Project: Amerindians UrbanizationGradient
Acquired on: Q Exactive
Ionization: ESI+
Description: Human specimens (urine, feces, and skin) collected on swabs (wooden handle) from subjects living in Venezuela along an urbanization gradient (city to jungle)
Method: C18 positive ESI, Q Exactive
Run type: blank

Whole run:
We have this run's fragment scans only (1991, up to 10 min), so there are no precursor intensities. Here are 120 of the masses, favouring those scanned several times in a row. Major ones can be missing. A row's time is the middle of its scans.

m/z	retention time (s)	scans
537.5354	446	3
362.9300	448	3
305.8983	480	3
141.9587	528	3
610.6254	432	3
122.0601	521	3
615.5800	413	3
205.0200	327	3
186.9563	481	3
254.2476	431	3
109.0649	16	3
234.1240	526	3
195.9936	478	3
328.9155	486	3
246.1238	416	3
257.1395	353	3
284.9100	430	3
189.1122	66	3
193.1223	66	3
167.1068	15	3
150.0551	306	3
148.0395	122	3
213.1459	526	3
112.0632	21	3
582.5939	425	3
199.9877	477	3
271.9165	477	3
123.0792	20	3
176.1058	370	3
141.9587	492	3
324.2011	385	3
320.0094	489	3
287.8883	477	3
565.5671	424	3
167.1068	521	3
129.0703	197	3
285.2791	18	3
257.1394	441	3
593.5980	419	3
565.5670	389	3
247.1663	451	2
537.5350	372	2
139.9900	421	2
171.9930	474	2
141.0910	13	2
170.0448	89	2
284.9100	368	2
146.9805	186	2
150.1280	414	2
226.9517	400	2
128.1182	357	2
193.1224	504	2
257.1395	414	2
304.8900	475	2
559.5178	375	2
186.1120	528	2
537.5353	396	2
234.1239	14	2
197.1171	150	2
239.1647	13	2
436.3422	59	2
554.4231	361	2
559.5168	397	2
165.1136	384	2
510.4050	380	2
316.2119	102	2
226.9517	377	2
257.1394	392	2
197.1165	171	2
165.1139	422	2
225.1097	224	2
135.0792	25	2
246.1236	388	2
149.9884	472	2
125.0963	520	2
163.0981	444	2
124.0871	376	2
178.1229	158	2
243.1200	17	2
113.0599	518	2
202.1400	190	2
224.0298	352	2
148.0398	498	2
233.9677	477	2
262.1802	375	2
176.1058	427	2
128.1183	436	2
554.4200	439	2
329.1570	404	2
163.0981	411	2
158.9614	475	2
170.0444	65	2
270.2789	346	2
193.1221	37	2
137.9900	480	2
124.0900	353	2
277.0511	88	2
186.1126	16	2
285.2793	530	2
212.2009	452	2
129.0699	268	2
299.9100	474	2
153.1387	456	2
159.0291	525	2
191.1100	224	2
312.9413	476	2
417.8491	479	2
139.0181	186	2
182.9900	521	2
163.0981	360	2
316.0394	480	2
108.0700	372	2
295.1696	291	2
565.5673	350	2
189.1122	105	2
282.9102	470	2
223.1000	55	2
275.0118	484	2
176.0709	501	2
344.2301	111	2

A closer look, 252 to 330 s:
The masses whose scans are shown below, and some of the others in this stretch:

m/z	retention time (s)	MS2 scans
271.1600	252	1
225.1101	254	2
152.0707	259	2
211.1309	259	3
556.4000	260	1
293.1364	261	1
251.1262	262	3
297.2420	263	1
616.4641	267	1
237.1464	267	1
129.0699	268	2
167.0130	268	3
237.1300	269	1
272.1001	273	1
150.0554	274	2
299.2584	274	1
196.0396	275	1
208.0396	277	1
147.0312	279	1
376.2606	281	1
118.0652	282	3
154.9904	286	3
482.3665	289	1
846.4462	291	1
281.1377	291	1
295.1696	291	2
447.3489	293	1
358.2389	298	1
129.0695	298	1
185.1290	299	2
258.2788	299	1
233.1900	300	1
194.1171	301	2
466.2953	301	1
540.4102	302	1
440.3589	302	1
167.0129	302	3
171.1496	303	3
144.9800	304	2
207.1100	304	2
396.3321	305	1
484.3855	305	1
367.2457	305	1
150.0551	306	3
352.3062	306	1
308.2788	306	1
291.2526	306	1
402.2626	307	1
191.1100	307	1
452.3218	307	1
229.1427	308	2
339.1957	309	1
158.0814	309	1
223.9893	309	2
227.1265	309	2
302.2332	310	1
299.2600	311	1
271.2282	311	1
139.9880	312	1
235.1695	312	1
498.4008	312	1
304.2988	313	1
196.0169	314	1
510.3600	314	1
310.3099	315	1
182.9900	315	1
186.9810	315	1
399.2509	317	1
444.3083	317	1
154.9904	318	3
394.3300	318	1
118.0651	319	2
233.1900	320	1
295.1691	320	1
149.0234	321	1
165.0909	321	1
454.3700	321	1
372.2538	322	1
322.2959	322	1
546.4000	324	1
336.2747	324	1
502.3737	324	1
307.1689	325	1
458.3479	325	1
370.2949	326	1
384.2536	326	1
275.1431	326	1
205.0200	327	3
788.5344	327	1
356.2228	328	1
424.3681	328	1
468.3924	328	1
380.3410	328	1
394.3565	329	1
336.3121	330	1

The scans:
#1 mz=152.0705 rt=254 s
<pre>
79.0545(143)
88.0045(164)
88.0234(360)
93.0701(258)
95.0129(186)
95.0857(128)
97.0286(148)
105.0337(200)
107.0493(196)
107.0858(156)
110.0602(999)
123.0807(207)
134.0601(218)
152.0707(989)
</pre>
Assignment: Peaks explained: 134.0601 C8H8NO+, 110.0602 C6H8NO+, 93.0701 C7H9+. C8H10NO2+; most likely C8H9NO2 as [M+H]+. No structure assigned.
Candidates for C8H9NO2 [M+H]+, with the chance of each: Acetaminophen, CC(=O)Nc1ccc(O)cc1, p=0.22; other, p=0.78

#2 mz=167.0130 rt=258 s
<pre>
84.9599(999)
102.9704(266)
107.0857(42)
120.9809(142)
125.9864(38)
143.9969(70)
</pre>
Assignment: Reads as inorganic or metal-containing ion.

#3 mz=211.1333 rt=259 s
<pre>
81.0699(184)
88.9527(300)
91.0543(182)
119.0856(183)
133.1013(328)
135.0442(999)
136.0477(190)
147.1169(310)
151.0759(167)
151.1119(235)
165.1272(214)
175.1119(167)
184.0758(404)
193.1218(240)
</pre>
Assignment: Mass differences fit H2O to 193.1218, CH2O2 to 165.1272, C2H4O2 to 151.1119, CH2O2 + H2O to 147.1169. Small ions: 151.1119 C10H15O+, 147.1169 C11H15+, 133.1013 C10H13+, 119.0856 C9H11+, 81.0699 C6H9+.

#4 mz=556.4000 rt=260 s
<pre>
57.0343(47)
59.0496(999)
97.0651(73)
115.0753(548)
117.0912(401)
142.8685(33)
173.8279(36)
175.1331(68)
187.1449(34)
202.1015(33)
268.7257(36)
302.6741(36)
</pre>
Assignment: Formula candidates: C34H54NO5+ 0.76. If C34H54NO5+: assigned ions: 115.0753 C6H11O2+, 59.0496 C3H7O+.

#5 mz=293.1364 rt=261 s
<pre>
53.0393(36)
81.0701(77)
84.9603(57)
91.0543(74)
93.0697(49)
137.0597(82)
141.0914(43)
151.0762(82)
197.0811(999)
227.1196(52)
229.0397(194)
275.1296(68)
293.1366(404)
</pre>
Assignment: Tentative composition C14H22NaO5+. This ion alone may not settle the call.

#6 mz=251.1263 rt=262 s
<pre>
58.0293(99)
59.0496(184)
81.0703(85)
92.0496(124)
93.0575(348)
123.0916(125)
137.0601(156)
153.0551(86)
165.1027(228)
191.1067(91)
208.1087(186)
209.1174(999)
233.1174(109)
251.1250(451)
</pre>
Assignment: Small ions: 137.0601 C8H9O2+, 123.0916 C7H11N2+, 92.0496 C6H6N+, 59.0496 C3H7O+, 58.0293 C2H4NO+.

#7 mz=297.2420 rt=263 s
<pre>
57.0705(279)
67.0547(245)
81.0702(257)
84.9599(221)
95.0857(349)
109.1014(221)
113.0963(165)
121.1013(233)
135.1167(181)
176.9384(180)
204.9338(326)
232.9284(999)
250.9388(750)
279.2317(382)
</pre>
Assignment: Assigned product ions: 279.2317 C18H31O2+, 95.0857 C7H11+, 81.0702 C6H9+, 57.0705 C4H9+. The ion is C18H33O3+.

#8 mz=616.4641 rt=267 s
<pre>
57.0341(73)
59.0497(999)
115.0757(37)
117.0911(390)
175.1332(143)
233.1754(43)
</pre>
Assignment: [M+NH4]+ of C30H62O11, probably PPG (10), CC(O)COC(C)COC(C)COC(C)COC(C)COC(C)COC(C)COC(C)COC(C)COC(C)CO. Class: Organooxygen compounds.
Candidates for C30H62O11 [M+NH4]+, with the chance of each: PPG (10), CC(O)COC(C)COC(C)COC(C)COC(C)COC(C)COC(C)COC(C)COC(C)COC(C)CO, p=0.81; CC(O)COC(C)COC(C)COC(C)COC(C)COCC(C)OCC(C)OCC(C)OCC(C)OCC(C)O, p=0.06; other, p=0.13

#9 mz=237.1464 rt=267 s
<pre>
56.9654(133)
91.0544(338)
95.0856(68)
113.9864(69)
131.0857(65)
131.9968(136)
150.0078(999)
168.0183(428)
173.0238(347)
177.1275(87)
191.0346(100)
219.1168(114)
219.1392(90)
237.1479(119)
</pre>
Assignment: Tentative composition C12H22NaO3+. This spectrum alone may not be enough to confirm it. Some main peaks are unassigned, so the spectrum may be mixed.

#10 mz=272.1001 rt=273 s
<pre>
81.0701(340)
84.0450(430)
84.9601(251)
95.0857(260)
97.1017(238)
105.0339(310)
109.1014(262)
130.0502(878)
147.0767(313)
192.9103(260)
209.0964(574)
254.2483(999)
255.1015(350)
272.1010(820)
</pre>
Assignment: Tentative composition C16H15O4+. The selected precursor is its M+1 isotope peak.

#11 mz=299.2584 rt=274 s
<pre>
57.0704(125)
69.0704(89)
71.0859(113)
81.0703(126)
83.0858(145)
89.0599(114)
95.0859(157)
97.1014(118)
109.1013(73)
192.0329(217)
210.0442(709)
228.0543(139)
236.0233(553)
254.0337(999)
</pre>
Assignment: C18H35O3+; most likely C18H34O3 as [M+H]+. No structure assigned. Some main peaks are unassigned, so the spectrum may be mixed.

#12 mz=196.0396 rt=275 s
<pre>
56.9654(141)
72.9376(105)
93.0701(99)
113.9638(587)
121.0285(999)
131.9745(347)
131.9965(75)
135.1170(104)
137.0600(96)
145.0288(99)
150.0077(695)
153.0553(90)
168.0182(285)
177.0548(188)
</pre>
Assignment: Likely calcium adduct ion: CaC6H10N3O2+.

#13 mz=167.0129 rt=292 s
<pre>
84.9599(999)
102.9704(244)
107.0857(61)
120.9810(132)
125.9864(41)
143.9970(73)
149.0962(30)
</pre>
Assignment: Reads as inorganic or metal-containing ion.

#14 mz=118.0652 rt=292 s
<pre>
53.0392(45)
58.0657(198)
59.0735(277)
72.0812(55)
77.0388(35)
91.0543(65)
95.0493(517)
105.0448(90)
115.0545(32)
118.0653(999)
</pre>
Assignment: The ion is C8H8N+.

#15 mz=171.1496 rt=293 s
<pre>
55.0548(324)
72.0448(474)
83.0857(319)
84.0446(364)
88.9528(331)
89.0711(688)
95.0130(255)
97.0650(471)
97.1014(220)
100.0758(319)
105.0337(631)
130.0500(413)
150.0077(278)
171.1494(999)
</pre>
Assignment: C9H19N2O+; most likely C9H18N2O as [M+H]+. No structure assigned. This scan alone may not settle the call.

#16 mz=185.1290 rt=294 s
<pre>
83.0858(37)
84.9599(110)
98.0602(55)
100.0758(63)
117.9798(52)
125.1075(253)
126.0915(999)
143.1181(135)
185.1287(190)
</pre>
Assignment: Fragment formulas: 143.1181 C7H15N2O+, 126.0915 C7H12NO+, 125.1075 C7H13N2+. [M+H]+ of C9H16N2O2; best candidate, uncertain: N-[3-(2-oxopyrrolidin-1-yl)propyl]acetamide, CC(=O)NCCCN1CCCC1=O.
Candidates for C9H16N2O2 [M+H]+, with the chance of each: N-[3-(2-oxopyrrolidin-1-yl)propyl]acetamide, CC(=O)NCCCN1CCCC1=O, p=0.50; other, p=0.50

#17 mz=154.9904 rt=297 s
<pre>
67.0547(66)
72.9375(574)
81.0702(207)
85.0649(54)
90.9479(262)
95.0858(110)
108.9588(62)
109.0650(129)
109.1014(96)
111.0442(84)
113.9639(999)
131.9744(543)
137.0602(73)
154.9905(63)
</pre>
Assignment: Reads as inorganic or metal-containing ion.

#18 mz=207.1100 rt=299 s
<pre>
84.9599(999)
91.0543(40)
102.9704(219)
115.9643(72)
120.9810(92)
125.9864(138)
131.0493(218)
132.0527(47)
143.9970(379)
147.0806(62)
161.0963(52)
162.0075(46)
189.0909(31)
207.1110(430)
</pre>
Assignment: Tentative composition C9H16N2NaO2+. This ion alone may not settle the call. Some main peaks are unassigned, so the spectrum may be mixed.

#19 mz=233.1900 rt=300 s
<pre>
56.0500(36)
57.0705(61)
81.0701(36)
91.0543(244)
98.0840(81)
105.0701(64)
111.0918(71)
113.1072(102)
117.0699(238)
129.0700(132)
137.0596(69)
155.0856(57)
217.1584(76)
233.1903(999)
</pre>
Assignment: Tentative composition C16H25O+.

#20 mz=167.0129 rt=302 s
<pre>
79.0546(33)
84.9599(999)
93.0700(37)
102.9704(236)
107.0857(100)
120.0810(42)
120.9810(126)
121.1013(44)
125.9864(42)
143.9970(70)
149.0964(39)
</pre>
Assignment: Reads as inorganic or metal-containing ion.

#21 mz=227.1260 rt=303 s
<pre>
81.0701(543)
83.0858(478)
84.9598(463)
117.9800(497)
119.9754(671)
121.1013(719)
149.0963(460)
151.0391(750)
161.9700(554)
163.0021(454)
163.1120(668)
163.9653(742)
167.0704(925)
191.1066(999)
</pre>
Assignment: Small ions: 121.1013 C9H13+, 83.0858 C6H11+.

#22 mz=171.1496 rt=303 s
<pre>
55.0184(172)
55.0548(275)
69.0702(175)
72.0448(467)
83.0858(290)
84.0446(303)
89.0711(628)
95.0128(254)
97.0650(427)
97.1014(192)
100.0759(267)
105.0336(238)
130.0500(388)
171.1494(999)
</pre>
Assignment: Peaks explained: 97.0650 C6H9O+, 89.0711 C3H9N2O+, 84.0446 C4H6NO+, 72.0448 C3H6NO+. C9H19N2O+; most likely C9H18N2O as [M+H]+. No structure assigned.

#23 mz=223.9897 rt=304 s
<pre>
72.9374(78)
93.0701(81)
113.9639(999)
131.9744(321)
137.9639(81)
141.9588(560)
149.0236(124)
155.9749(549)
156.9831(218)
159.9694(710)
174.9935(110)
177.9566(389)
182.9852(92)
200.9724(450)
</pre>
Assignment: Reads as inorganic or metal-containing ion.

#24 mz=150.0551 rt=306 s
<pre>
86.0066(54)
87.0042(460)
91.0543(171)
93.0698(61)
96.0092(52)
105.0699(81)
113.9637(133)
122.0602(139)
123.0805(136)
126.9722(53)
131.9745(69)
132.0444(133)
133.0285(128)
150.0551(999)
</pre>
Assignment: Fragments: 122.0602 C7H8NO+, 91.0543 C7H7+. The ion is C8H8NO2+.

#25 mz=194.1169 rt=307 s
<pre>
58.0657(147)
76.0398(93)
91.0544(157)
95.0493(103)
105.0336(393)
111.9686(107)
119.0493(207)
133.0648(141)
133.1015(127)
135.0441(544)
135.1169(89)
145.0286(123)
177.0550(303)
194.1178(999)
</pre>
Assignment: Tentative composition C11H16NO2+.

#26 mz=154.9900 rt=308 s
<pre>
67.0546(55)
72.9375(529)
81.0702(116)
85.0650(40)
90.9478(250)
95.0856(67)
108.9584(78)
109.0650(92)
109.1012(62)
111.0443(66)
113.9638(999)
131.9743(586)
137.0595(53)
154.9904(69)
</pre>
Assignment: Likely iron adduct ion: FeC4H7N2O+.

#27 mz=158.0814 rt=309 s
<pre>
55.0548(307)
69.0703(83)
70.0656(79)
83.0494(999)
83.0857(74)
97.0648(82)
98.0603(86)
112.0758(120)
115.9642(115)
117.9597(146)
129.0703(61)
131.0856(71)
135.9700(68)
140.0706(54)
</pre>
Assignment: Peaks explained: 112.0758 C6H10NO+, 98.0603 C5H8NO+, 97.0648 C6H9O+, 83.0494 C5H7O+, 69.0703 C5H9+, 55.0548 C4H7+. C7H12NO3+; most likely C7H11NO3 as [M+H]+. No structure assigned.

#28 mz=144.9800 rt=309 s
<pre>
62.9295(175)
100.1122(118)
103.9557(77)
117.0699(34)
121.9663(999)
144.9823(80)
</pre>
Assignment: Reads as inorganic or metal-containing ion. This scan alone may not settle the call.

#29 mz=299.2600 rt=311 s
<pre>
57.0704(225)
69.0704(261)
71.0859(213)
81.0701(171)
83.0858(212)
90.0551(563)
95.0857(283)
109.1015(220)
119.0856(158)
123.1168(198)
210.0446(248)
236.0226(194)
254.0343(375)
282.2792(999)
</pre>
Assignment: The ion is C18H35O3+.

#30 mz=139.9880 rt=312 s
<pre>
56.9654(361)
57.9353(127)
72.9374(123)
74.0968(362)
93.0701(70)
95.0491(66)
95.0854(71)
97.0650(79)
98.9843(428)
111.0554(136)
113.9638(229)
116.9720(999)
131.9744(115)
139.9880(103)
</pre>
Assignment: Reads as inorganic or metal-containing ion. This scan alone may not settle the call.

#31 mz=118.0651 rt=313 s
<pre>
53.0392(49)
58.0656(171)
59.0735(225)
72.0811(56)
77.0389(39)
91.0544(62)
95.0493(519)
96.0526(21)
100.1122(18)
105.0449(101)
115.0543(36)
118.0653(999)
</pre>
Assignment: The ion is C8H8N+.

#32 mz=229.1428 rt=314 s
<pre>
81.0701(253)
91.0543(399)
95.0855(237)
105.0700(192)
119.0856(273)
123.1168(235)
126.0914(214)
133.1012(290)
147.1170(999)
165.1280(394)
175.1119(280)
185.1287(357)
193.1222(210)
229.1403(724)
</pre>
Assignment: Mass differences fit 2 H2O to 193.1222, 3 H2O to 175.1119, CH2O2 + H2O to 165.1280. Small ions: 165.1280 C11H17O+, 123.1168 C9H15+, 95.0855 C7H11+, 81.0701 C6H9+.

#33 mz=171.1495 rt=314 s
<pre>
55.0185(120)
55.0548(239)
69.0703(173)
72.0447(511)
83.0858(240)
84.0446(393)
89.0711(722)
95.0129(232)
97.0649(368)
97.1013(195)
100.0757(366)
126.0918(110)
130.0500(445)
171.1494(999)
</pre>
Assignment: C9H19N2O+; most likely C9H18N2O as [M+H]+. No structure assigned.
Candidates for C9H18N2O [M+H]+, with the chance of each: 3-Cyclohexyl-1,1-dimethylurea, CN(C)C(=O)NC1CCCCC1, p=0.13; other, p=0.87

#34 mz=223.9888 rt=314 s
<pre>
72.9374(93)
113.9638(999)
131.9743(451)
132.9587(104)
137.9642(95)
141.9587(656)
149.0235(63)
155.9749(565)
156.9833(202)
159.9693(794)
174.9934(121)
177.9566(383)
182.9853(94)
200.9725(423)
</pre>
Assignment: Reads as inorganic or metal-containing ion.

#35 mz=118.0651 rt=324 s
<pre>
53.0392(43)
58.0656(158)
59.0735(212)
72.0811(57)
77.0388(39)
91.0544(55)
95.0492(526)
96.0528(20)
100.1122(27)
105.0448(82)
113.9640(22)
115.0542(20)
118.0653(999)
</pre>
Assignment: The ion is C8H8N+.

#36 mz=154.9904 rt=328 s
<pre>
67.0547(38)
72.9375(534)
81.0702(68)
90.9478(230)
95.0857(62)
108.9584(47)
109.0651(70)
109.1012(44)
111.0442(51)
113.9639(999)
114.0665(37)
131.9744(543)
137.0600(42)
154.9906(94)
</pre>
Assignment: Reads as inorganic or metal-containing ion.

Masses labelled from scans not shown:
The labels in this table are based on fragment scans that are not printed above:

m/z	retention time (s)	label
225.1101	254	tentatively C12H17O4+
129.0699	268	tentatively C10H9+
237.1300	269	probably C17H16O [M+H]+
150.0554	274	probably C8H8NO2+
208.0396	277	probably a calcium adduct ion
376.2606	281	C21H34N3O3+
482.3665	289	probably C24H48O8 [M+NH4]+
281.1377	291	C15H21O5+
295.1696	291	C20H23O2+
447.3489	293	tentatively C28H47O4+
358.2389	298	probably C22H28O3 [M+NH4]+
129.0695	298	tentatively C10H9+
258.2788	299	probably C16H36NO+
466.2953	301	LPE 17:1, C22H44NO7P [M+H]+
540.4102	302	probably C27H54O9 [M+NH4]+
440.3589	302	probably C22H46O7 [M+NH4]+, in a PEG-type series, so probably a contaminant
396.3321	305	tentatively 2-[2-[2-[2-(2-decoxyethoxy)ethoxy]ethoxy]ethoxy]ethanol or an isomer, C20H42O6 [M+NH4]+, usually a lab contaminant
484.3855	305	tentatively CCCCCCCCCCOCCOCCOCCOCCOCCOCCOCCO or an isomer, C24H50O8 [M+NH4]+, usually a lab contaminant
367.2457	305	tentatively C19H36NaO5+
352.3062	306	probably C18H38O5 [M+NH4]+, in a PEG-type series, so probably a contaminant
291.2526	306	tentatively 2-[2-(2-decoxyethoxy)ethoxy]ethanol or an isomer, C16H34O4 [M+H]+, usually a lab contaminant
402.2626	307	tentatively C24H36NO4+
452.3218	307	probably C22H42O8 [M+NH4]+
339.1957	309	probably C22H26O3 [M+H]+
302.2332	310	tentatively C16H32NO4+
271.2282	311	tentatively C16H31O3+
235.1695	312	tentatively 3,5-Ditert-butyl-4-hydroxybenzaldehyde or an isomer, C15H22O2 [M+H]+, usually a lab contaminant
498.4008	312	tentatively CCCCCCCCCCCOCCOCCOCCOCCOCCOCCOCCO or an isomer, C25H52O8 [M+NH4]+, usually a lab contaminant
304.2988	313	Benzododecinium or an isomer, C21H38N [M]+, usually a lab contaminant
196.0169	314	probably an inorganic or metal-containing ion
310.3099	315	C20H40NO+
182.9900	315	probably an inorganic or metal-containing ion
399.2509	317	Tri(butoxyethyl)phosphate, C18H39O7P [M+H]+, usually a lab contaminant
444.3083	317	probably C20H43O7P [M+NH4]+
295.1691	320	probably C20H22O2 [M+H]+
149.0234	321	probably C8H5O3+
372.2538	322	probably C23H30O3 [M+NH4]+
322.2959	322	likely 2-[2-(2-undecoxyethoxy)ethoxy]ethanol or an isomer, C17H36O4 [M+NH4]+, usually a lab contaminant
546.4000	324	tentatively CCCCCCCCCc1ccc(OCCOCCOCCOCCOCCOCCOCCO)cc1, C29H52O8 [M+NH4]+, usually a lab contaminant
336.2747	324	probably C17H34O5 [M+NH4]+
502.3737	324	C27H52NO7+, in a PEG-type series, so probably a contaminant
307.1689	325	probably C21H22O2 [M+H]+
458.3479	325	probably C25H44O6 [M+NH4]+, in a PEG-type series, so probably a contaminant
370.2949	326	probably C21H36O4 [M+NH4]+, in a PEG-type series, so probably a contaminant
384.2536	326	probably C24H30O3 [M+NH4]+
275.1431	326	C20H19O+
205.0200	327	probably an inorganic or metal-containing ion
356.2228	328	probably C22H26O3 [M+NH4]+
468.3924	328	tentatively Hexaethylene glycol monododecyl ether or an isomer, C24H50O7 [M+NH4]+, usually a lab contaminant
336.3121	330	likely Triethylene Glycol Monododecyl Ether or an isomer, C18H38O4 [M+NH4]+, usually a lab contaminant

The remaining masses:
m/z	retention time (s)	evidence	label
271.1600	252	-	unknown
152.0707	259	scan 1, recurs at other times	probably C8H9NO2 [M+H]+ (perhaps background, or a peak's tail)
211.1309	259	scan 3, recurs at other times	unknown (perhaps background, or a peak's tail)
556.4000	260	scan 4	unknown
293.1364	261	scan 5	tentatively C14H22NaO5+
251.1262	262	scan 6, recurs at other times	unknown (perhaps background, or a peak's tail)
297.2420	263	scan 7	C18H33O3+
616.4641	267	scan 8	likely PPG (10), C30H62O11 [M+NH4]+, usually a lab contaminant
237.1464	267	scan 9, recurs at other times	tentatively C12H22NaO3+ (the spectrum may be mixed) (perhaps background, or a peak's tail)
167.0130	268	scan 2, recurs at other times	probably an inorganic or metal-containing ion (perhaps background, or a peak's tail)
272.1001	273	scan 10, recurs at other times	perhaps an isotope peak of C16H15O4+ (perhaps background, or a peak's tail)
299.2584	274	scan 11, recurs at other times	probably C18H34O3 [M+H]+ (the spectrum may be mixed) (perhaps background, or a peak's tail)
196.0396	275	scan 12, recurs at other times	probably a calcium adduct ion (perhaps background, or a peak's tail)
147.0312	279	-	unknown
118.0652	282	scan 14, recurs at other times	probably C8H8N+ (perhaps background, or a peak's tail)
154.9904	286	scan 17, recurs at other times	probably an inorganic or metal-containing ion (perhaps background, or a peak's tail)
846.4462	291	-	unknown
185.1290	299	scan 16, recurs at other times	tentatively N-[3-(2-oxopyrrolidin-1-yl)propyl]acetamide, C9H16N2O2 [M+H]+ (perhaps background, or a peak's tail)
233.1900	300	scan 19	tentatively C16H25O+
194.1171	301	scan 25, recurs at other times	tentatively C11H16NO2+ (perhaps background, or a peak's tail)
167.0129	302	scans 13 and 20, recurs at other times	probably an inorganic or metal-containing ion (perhaps background, or a peak's tail)
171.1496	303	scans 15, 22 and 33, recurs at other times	probably C9H18N2O [M+H]+ (perhaps background, or a peak's tail)
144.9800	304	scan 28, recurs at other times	probably an inorganic or metal-containing ion (perhaps background, or a peak's tail)
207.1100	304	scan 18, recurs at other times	tentatively C9H16N2NaO2+ (the spectrum may be mixed) (perhaps background, or a peak's tail)
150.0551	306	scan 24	probably C8H8NO2+
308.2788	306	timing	probably [M+NH4]+ of the molecule that gives 291.2526 (tentatively 2-[2-(2-decoxyethoxy)ethoxy]ethanol or an isomer), usually a lab contaminant
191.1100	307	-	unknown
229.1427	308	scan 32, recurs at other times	unknown (perhaps background, or a peak's tail)
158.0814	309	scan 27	probably C7H11NO3 [M+H]+
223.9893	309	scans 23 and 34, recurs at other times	probably an inorganic or metal-containing ion (perhaps background, or a peak's tail)
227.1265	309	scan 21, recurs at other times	unknown (perhaps background, or a peak's tail)
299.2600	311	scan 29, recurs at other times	C18H35O3+ (perhaps background, or a peak's tail)
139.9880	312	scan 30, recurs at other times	probably an inorganic or metal-containing ion (perhaps background, or a peak's tail)
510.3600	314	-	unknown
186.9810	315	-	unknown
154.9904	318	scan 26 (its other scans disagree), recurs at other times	probably an iron adduct ion (perhaps background, or a peak's tail)
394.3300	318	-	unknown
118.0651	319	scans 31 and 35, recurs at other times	probably C8H8N+ (perhaps background, or a peak's tail)
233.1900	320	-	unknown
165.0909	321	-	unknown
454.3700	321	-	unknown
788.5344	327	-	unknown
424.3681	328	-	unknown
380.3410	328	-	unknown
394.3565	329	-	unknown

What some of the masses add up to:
- At 306 s, 2 masses probably come from one molecule, tentatively 2-[2-(2-decoxyethoxy)ethoxy]ethanol or an isomer (C16H34O4), usually a lab contaminant: 291.2526 [M+H]+ and 308.2788 [M+NH4]+.